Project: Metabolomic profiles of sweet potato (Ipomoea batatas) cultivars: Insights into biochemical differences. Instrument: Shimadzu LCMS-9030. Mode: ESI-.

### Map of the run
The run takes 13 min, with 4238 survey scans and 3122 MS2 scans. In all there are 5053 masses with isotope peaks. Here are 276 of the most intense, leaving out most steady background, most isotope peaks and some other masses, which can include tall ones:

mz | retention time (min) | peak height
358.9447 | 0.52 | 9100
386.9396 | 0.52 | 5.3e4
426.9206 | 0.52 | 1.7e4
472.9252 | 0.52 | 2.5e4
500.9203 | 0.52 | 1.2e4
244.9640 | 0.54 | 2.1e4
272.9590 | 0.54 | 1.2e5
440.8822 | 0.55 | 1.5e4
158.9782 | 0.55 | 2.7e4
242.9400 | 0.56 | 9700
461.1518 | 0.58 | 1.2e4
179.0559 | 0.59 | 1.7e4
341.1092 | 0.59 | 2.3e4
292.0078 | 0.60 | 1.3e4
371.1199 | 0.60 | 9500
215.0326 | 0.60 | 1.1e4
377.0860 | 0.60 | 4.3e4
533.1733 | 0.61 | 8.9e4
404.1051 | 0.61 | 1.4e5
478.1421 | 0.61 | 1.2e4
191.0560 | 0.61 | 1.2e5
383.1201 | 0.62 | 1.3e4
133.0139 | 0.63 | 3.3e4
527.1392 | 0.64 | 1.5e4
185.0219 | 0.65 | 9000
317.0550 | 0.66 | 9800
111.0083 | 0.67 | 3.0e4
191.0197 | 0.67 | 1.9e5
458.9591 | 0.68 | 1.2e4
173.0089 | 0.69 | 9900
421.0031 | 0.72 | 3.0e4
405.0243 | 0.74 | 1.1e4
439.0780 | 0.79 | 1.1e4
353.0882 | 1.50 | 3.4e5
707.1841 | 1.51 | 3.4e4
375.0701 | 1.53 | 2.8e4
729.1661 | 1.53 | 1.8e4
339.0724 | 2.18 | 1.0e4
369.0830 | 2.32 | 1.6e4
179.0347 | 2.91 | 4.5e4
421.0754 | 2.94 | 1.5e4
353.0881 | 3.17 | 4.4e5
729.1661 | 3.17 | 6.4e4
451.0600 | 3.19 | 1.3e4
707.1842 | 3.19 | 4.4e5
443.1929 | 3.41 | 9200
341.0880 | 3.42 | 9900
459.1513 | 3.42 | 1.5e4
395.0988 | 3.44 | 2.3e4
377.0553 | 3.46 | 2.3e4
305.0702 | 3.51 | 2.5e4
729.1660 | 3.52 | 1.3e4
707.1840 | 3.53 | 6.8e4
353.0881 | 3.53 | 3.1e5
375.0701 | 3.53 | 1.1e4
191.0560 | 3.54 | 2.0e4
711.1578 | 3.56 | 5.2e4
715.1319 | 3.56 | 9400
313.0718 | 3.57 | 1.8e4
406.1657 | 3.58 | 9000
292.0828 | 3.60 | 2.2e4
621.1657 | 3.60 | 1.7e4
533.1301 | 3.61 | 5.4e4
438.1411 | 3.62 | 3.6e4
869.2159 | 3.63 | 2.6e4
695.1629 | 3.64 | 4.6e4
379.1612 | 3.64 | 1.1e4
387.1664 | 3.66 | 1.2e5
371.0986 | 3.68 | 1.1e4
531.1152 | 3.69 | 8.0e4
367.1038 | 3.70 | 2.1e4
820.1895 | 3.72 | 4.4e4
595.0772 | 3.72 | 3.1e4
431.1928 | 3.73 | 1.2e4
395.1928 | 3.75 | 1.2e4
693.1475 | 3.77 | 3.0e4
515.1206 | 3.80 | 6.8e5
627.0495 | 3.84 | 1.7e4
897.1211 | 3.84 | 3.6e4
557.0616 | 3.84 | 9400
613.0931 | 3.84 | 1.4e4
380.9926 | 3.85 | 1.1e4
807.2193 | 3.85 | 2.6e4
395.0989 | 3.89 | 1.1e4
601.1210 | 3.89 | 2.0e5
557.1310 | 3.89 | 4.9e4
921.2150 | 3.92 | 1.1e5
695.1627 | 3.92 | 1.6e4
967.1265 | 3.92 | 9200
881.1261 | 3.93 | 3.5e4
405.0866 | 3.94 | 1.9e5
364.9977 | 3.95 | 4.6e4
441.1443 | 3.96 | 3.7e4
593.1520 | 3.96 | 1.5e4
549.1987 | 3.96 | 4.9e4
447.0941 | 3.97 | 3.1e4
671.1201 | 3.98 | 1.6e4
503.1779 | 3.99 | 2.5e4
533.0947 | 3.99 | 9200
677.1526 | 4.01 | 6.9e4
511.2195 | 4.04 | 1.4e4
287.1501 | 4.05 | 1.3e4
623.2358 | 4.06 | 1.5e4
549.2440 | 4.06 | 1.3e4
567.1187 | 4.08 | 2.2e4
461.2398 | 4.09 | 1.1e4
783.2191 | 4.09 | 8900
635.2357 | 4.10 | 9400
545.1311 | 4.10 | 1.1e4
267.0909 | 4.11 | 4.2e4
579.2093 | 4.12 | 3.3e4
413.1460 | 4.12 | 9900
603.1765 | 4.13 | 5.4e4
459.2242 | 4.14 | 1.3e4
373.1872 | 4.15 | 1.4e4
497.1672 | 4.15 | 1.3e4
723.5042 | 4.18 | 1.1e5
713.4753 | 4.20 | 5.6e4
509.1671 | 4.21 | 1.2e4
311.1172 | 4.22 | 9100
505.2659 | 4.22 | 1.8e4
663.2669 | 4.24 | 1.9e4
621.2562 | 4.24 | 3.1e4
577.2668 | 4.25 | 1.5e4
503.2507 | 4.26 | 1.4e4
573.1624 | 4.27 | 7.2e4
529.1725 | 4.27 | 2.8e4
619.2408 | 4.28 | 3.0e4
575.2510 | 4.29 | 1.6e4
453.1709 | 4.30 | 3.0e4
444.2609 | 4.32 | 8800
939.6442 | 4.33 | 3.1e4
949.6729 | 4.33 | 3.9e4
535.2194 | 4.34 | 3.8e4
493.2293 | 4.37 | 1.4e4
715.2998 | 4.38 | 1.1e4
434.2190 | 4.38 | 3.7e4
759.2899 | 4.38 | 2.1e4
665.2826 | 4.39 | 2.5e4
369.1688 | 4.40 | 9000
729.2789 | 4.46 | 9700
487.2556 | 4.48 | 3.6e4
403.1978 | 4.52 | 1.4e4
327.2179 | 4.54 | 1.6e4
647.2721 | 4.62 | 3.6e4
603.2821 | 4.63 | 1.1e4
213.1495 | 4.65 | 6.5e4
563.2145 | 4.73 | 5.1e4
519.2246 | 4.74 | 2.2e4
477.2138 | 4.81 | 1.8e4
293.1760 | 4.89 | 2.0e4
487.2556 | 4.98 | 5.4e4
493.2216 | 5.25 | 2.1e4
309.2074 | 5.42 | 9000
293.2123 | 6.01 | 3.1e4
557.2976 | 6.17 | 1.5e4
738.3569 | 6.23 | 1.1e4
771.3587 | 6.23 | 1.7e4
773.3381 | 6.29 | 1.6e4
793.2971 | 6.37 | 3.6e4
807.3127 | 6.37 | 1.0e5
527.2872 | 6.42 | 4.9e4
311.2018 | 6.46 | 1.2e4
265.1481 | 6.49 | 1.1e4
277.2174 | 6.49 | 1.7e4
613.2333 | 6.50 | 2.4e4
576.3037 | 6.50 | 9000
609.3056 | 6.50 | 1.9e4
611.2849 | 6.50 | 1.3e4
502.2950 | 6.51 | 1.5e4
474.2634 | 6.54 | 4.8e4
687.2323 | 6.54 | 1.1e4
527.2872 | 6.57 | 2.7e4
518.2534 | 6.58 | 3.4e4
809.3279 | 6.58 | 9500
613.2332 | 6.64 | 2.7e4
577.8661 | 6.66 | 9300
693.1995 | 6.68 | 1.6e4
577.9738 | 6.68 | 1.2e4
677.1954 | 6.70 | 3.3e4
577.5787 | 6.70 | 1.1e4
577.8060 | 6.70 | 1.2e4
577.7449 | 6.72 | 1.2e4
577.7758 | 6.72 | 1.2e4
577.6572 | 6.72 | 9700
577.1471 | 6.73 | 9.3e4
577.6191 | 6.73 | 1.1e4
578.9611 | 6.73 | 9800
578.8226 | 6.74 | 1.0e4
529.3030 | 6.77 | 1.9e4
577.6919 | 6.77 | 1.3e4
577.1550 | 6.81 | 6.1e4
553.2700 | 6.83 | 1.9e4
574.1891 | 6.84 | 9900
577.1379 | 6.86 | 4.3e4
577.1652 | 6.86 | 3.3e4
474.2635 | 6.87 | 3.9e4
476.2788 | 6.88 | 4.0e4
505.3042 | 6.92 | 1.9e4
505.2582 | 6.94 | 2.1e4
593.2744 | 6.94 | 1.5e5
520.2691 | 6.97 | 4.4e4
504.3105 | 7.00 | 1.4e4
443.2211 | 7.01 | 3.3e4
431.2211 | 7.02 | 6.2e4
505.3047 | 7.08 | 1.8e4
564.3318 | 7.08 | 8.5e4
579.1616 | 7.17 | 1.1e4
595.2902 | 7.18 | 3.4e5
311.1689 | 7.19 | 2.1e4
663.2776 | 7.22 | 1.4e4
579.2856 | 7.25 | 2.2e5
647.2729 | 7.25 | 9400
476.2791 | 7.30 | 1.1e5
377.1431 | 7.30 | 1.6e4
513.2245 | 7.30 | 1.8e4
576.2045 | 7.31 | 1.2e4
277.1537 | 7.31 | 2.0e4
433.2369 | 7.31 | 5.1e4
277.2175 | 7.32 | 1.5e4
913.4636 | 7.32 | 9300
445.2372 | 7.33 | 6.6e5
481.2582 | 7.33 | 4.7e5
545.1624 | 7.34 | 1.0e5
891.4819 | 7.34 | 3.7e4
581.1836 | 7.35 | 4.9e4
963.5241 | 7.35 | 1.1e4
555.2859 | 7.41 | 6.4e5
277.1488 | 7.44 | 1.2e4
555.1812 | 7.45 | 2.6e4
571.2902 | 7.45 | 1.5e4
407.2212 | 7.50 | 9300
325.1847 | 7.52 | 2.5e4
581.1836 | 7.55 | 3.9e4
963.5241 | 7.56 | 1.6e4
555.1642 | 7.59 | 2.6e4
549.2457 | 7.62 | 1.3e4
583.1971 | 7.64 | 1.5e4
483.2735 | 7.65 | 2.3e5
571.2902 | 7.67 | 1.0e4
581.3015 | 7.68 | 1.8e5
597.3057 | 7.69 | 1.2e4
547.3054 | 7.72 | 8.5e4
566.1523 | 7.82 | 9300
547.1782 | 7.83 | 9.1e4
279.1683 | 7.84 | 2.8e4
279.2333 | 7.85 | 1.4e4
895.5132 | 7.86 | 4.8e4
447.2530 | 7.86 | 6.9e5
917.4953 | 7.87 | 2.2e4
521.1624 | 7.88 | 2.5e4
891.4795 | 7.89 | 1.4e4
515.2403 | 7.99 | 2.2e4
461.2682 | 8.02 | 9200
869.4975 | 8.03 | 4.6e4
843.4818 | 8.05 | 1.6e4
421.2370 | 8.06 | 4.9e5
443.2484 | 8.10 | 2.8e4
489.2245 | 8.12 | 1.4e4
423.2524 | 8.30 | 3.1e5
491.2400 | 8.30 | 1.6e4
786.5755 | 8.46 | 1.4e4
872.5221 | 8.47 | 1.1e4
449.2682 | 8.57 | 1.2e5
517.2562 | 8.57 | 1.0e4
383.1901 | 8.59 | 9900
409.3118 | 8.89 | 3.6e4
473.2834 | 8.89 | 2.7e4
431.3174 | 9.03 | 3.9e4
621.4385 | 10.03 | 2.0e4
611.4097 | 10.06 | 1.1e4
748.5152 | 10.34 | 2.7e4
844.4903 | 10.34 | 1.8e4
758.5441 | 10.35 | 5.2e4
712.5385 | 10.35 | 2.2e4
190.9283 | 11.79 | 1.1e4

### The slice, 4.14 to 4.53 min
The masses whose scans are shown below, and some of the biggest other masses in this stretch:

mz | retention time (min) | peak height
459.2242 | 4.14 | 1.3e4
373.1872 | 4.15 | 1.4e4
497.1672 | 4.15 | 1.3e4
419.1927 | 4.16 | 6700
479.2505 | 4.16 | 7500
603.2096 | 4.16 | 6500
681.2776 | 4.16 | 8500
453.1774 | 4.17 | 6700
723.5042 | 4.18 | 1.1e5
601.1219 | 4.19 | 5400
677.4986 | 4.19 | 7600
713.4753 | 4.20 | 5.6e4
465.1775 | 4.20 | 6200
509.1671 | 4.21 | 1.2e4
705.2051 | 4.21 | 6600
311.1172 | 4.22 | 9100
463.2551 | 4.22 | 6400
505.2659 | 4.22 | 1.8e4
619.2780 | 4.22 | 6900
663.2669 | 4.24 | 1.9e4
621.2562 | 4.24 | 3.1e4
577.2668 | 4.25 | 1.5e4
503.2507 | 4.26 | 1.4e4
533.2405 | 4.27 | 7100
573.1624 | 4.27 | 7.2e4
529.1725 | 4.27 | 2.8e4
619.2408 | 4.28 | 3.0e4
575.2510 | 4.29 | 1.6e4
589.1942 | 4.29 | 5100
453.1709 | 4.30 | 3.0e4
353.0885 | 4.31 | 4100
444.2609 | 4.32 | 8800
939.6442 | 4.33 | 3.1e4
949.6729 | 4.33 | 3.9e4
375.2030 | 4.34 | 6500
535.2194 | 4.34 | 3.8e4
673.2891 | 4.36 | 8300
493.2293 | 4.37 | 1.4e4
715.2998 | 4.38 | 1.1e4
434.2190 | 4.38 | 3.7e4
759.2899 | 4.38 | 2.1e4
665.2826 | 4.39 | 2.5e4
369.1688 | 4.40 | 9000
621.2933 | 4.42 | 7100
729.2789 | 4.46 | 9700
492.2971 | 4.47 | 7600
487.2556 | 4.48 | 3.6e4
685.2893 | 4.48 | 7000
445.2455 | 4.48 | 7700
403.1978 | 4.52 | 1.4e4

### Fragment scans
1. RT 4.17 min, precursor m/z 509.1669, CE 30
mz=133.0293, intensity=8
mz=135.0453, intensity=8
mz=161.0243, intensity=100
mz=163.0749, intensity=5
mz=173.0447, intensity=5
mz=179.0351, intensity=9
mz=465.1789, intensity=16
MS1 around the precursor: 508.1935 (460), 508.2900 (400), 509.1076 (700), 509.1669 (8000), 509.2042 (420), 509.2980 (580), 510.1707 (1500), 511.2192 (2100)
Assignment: C24H29O12-; most likely C24H30O12 as [M-H]-. No structure assigned.
Annotated peaks: 133.0293 = C8H5O2-; 135.0453 = C8H7O2-; 161.0243 = C9H5O3-; 173.0447 = C7H9O5-; 179.0351 = C9H7O4-

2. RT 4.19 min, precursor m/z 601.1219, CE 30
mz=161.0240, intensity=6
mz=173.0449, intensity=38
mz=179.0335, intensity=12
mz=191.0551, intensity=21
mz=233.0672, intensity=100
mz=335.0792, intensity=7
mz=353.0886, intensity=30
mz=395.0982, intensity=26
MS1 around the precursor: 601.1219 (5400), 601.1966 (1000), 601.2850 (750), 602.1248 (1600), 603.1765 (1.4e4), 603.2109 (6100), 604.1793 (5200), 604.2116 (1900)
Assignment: C28H25O15-; most likely C28H26O15 as [M-H]-. No structure assigned. Likely class: Carboxylic acids and derivatives.
Candidates for C28H26O15 [M-H]-, with the chance of each: O=C(O)CC(=O)OC1C(OC(=O)C=Cc2ccc(O)c(O)c2)CC(O)(C(=O)O)CC1OC(=O)C=Cc1ccc(O)c(O)c1, p=19%; O=C(O)CC(=O)OC1CC(O)(C(=O)O)CC(OC(=O)C=Cc2ccc(O)c(O)c2)C1OC(=O)C=Cc1ccc(O)c(O)c1, p=10%; O=C(O)CC(=O)OC1CC(OC(=O)C=Cc2ccc(O)c(O)c2)(C(=O)O)CC(OC(=O)C=Cc2ccc(O)c(O)c2)C1O, p=10%; O=C(O)CC(=O)OC1C(O)CC(OC(=O)C=Cc2ccc(O)c(O)c2)(C(=O)O)CC1OC(=O)C=Cc1ccc(O)c(O)c1, p=7%; COC(=O)C(=O)OC1(C(=O)O)CC(OC(=O)C=Cc2ccc(O)c(O)c2)C(O)C(OC(=O)C=Cc2ccc(O)c(O)c2)C1, p=6%; not listed, p=48%
Annotated peaks: 161.0240 = C9H5O3-; 173.0449 = C7H9O5-; 191.0551 = C7H11O6-; 233.0672 = C9H13O7-; 353.0886 = C16H17O9-; 395.0982 = C18H19O10-

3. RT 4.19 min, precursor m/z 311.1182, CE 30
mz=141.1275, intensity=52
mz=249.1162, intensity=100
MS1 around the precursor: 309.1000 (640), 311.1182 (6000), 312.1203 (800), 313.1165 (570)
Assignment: C12H23O7S-; most likely C12H24O7S as [M-H]-. No structure assigned. This scan alone may not settle the call.
Candidates for C12H24O7S [M-H]-, with the chance of each: CC(CCCCCCCC(O)CC(=O)O)OS(=O)(=O)O (in silico), p=10%; not listed, p=90%
Annotated peaks: 141.1275 = C9H17O-; 249.1162 = C11H21O4S- (loss of CH2O3)

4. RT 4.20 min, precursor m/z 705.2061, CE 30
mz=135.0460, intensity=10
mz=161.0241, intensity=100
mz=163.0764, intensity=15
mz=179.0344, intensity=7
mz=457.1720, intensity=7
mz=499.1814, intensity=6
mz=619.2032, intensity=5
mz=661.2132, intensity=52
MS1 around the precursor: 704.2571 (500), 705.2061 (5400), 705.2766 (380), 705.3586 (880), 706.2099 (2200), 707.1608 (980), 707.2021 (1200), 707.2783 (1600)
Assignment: Best ion formula, uncertain: C33H37O17-.
Annotated peaks: 161.0241 = C9H5O3-; 163.0764 = C10H11O2-; 179.0344 = C9H7O4-; 457.1720 = C21H29O11-; 499.1814 = C23H31O12-; 619.2032 = C30H35O14- (loss of C3H2O3); 661.2132 = C32H37O15- (loss of CO2)

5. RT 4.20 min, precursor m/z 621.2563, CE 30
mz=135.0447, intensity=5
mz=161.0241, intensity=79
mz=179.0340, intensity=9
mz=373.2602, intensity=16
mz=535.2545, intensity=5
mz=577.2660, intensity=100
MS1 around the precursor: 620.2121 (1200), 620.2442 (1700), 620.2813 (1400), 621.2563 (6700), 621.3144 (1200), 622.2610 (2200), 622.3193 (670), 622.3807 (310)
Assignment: The ion is C31H41O13-.
Annotated peaks: 135.0447 = C8H7O2-; 161.0241 = C9H5O3-; 179.0340 = C9H7O4-; 535.2545 = C28H39O10- (loss of C3H2O3); 577.2660 = C30H41O11- (loss of CO2)

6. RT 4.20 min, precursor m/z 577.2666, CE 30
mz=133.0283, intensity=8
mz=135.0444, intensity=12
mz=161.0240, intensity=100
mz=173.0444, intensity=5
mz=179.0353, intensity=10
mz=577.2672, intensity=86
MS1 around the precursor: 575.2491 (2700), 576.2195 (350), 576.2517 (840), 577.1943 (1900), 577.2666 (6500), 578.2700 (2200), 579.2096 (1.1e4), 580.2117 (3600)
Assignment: Elutes with scan 5, whose fragments include this mass, so it may be a piece formed before the scan. Without that clue: C30H41O11-; most likely C30H42O11 as [M-H]-. No structure assigned. This scan alone may not settle the call.
Annotated peaks: 133.0283 = C8H5O2-; 135.0444 = C8H7O2-; 161.0240 = C9H5O3-; 173.0444 = C7H9O5-; 179.0353 = C9H7O4-; 577.2672 = C30H41O11- (precursor)

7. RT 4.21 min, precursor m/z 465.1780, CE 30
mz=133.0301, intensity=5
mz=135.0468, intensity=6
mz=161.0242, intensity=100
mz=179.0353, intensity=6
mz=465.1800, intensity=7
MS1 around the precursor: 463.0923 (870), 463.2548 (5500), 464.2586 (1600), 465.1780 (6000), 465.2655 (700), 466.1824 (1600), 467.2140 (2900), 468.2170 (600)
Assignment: C23H29O10-; most likely C23H30O10 as [M-H]-. No structure assigned. Likely class: Cinnamic acids and derivatives.
Annotated peaks: 133.0301 = C8H5O2-; 161.0242 = C9H5O3-; 179.0353 = C9H7O4-; 465.1800 = C23H29O10- (precursor)

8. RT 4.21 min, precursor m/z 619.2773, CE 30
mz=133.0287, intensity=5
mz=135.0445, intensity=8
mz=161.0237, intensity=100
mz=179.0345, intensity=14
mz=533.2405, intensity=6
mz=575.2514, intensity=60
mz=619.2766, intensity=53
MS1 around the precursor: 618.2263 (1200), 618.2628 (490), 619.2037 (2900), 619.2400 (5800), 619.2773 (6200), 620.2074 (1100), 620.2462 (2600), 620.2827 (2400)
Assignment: C32H43O12-; most likely C32H44O12 as [M-H]-. No structure assigned.
Annotated peaks: 133.0287 = C8H5O2-; 135.0445 = C8H7O2-; 161.0237 = C9H5O3-; 179.0345 = C9H7O4-; 533.2405 = C28H37O10- (loss of C4H6O2); 575.2514 = C30H39O11- (loss of C2H4O); 619.2766 = C32H43O12- (precursor)

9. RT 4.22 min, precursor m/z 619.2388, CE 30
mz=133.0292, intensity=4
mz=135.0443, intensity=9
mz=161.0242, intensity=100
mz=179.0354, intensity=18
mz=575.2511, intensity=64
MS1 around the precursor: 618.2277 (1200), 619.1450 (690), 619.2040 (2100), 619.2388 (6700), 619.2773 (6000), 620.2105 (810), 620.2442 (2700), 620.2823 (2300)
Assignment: Best ion formula, uncertain: C31H39O13-. The spectrum may be mixed.
Annotated peaks: 133.0292 = C8H5O2-; 135.0443 = C8H7O2-; 161.0242 = C9H5O3-; 179.0354 = C9H7O4-; 575.2511 = C30H39O11- (loss of CO2)

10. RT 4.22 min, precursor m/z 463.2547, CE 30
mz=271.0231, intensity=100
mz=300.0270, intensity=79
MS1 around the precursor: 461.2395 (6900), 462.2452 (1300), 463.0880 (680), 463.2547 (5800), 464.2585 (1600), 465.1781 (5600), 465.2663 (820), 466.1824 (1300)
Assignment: Best ion formula, uncertain: C22H39O10-. This scan alone may not settle the call. Some main peaks are unassigned, so the spectrum may be mixed.

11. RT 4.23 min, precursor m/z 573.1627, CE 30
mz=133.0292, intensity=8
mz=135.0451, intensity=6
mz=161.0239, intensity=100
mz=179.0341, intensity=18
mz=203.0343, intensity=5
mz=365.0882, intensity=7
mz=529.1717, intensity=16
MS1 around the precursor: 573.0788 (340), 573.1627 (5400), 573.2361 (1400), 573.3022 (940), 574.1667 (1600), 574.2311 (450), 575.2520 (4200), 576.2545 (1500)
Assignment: C28H29O13-; most likely C28H30O13 as [M-H]-. No structure assigned. Likely class: Organooxygen compounds.
Annotated peaks: 133.0292 = C8H5O2-; 135.0451 = C8H7O2-; 161.0239 = C9H5O3-; 179.0341 = C9H7O4-; 203.0343 = C11H7O4-; 365.0882 = C17H17O9-; 529.1717 = C27H29O11- (loss of CO2)

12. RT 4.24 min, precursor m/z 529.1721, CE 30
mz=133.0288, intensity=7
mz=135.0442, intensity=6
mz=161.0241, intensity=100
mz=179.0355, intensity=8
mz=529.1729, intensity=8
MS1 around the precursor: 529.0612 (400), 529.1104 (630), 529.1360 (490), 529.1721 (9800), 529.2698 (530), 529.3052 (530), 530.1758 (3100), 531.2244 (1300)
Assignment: C27H29O11-; most likely C27H30O11 as [M-H]-. No structure assigned.
Annotated peaks: 133.0288 = C8H5O2-; 135.0442 = C8H7O2-; 161.0241 = C9H5O3-; 179.0355 = C9H7O4-; 529.1729 = C27H29O11- (precursor)

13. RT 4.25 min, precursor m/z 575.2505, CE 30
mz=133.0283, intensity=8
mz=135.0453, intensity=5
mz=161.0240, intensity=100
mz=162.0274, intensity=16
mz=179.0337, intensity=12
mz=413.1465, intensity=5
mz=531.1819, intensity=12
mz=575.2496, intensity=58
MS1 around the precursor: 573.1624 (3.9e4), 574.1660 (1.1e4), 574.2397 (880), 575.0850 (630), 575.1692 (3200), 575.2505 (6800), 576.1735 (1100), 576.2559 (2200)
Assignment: C30H39O11-; most likely C30H40O11 as [M-H]-. No structure assigned.
Annotated peaks: 133.0283 = C8H5O2-; 135.0453 = C8H7O2-; 161.0240 = C9H5O3-; 179.0337 = C9H7O4-; 413.1465 = C19H25O10-; 575.2496 = C30H39O11- (precursor)

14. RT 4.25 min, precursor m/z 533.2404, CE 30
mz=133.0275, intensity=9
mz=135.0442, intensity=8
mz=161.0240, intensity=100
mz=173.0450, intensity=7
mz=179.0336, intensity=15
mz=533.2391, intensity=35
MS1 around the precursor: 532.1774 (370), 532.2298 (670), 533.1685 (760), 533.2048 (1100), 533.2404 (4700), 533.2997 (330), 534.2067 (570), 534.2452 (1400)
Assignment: Best ion formula, uncertain: C28H37O10-.
Annotated peaks: 135.0442 = C8H7O2-; 161.0240 = C9H5O3-; 173.0450 = C7H9O5-; 179.0336 = C9H7O4-; 533.2391 = C28H37O10- (precursor)

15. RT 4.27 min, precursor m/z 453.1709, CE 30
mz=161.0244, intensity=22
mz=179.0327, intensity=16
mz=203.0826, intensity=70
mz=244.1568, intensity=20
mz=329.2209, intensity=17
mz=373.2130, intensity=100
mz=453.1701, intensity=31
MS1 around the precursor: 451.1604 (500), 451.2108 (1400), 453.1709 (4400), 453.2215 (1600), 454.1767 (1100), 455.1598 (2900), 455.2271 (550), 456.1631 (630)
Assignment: C21H29N2O7S-; most likely C21H30N2O7S as [M-H]-. No structure assigned.
Candidates for C21H30N2O7S [M-H]-, with the chance of each: O=C(CCCCCCCCCOS(=O)(=O)O)NC(Cc1c[nH]c2ccccc12)C(=O)O (in silico), p=13%; CC(CCCCCCCC(=O)NC(Cc1c[nH]c2ccccc12)C(=O)O)OS(=O)(=O)O (in silico), p=5%; not listed, p=82%
Annotated peaks: 161.0244 = C9H5O3-; 203.0826 = C11H11N2O2-; 244.1568 = C15H20N2O-•; 329.2209 = C20H29N2O2-; 373.2130 = C21H29N2O4- (loss of SO3); 453.1701 = C21H29N2O7S- (precursor)

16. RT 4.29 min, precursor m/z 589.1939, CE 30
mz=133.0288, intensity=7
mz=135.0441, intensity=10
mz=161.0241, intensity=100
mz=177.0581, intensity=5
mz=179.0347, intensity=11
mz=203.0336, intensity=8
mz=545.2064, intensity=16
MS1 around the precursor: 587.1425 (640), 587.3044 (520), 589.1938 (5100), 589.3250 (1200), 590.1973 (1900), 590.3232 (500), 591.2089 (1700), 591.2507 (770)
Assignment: C29H33O13-; most likely C29H34O13 as [M-H]-. No structure assigned.
Annotated peaks: 133.0288 = C8H5O2-; 135.0441 = C8H7O2-; 161.0241 = C9H5O3-; 179.0347 = C9H7O4-; 203.0336 = C11H7O4-

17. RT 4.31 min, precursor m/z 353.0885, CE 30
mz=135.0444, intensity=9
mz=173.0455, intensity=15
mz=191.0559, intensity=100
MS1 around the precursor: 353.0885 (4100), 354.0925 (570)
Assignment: [M-H]- of C16H18O9: Chlorogenic Acid, O=C(C=Cc1ccc(O)c(O)c1)OC1CC(O)(C(=O)O)CC(O)C1O, or an isomer much like it. Likely class: Organooxygen compounds.
Candidates for C16H18O9 [M-H]-, with the chance of each: Chlorogenic Acid, O=C(C=Cc1ccc(O)c(O)c1)OC1CC(O)(C(=O)O)CC(O)C1O, p=44%; not listed, p=56%
Annotated peaks: 135.0444 = C8H7O2-; 173.0455 = C7H9O5-; 191.0559 = C7H11O6-

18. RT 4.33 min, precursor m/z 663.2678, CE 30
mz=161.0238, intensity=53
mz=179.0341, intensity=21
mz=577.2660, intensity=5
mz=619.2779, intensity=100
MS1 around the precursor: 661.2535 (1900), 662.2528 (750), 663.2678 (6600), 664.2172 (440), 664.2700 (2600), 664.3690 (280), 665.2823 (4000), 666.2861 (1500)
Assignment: The ion is C33H43O14-.
Annotated peaks: 161.0238 = C9H5O3-; 179.0341 = C9H7O4-; 577.2660 = C30H41O11- (loss of C3H2O3); 619.2779 = C32H43O12- (loss of CO2)

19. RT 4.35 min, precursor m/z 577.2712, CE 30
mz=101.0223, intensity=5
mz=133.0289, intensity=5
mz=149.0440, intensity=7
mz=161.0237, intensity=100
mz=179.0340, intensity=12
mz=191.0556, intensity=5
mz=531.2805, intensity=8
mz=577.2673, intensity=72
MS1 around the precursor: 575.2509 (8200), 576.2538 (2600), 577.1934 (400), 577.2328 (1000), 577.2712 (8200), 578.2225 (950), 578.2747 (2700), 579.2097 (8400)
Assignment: Elutes with scan 5, which has this ion among its fragments, so it may be a piece formed before the scan. Going by this scan only: Candidate ion formulas, none certain: C31H40F3N2O3S-, score 0.36.

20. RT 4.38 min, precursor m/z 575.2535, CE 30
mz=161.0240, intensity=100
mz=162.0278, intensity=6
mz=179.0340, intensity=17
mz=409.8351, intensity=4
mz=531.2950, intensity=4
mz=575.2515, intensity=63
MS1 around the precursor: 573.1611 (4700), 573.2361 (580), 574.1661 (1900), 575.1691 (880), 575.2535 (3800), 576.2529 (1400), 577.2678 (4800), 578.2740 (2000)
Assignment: C30H39O11-; most likely C30H40O11 as [M-H]-. No structure assigned.
Annotated peaks: 161.0240 = C9H5O3-; 179.0340 = C9H7O4-; 575.2515 = C30H39O11- (precursor)

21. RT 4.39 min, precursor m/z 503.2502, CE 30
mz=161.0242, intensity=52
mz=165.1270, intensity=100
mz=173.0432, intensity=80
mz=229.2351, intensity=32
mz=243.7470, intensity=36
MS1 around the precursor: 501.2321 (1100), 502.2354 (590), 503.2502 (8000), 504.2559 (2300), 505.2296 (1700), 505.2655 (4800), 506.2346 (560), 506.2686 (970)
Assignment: Best ion formula, uncertain: C24H39O11-. This scan alone may not settle the call.

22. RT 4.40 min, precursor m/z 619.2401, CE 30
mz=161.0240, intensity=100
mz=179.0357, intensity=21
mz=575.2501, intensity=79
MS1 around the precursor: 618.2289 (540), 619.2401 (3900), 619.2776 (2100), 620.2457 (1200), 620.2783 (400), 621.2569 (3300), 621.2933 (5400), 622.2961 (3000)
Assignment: Best ion formula, uncertain: C31H39O13-.
Annotated peaks: 161.0240 = C9H5O3-; 179.0357 = C9H7O4-; 575.2501 = C30H39O11- (loss of CO2)

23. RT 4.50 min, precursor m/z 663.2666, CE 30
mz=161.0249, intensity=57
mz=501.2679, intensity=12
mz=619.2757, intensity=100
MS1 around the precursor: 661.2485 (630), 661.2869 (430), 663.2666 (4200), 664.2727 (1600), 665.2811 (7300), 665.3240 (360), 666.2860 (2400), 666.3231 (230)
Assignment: Best ion formula, uncertain: C33H43O14-.
Annotated peaks: 161.0249 = C9H5O3-; 619.2757 = C32H43O12- (loss of CO2)

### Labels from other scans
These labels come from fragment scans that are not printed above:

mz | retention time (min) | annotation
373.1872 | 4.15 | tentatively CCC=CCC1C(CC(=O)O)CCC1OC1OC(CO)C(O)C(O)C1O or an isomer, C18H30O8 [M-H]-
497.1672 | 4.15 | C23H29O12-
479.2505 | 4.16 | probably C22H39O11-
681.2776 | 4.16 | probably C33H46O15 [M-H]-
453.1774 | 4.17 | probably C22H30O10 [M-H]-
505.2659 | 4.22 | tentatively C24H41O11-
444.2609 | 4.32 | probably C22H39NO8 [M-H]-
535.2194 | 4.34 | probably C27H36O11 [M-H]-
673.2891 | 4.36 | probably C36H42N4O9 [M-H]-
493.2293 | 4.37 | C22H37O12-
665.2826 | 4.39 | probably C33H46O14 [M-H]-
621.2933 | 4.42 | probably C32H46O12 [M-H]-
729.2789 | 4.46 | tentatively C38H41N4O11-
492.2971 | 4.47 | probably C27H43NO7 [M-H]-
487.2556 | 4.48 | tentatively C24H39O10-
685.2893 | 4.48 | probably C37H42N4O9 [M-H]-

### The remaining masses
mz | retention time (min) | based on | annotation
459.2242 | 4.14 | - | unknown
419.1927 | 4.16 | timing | probably [M+HCOO]- of the molecule that gives 373.1872 (tentatively CCC=CCC1C(CC(=O)O)CCC1OC1OC(CO)C(O)C(O)C1O or an isomer)
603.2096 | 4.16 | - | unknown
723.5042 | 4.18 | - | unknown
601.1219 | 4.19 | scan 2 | probably C28H26O15 [M-H]-
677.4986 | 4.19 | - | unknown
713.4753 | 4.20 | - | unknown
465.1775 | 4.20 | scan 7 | probably C23H30O10 [M-H]-
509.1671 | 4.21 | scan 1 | probably C24H30O12 [M-H]-
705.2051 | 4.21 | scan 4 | tentatively C33H37O17-
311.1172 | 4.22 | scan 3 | probably C12H24O7S [M-H]-
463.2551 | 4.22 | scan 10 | tentatively C22H39O10- (the spectrum may be mixed)
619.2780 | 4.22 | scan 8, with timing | C32H43O12-, probably an in-source fragment of the molecule that gives 663.2669 (C33H43O14-)
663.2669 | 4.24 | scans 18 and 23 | C33H43O14-
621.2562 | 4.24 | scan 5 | C31H41O13-
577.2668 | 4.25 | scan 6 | probably C30H42O11 [M-H]-
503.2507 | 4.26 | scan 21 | tentatively C24H39O11-
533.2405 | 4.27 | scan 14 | tentatively C28H37O10-
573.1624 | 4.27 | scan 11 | probably C28H30O13 [M-H]-
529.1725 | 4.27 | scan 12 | probably C27H30O11 [M-H]-
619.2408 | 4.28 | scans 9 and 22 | tentatively C31H39O13- (the spectrum may be mixed)
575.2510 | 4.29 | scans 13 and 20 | probably C30H40O11 [M-H]-
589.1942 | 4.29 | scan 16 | probably C29H34O13 [M-H]-
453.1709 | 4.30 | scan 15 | probably C21H30N2O7S [M-H]-
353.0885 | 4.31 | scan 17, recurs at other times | Chlorogenic Acid or an isomer, C16H18O9 [M-H]- (perhaps background, or a peak's tail)
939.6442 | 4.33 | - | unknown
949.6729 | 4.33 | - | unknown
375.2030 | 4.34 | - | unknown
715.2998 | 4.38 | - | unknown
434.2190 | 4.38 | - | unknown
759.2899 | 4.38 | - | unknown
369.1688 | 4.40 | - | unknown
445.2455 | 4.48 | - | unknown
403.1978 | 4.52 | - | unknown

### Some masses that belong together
- At 4.15 min, 2 masses probably come from one molecule, tentatively CCC=CCC1C(CC(=O)O)CCC1OC1OC(CO)C(O)C(O)C1O or an isomer (C18H30O8): 373.1872 [M-H]- and 419.1927 [M+HCOO]-.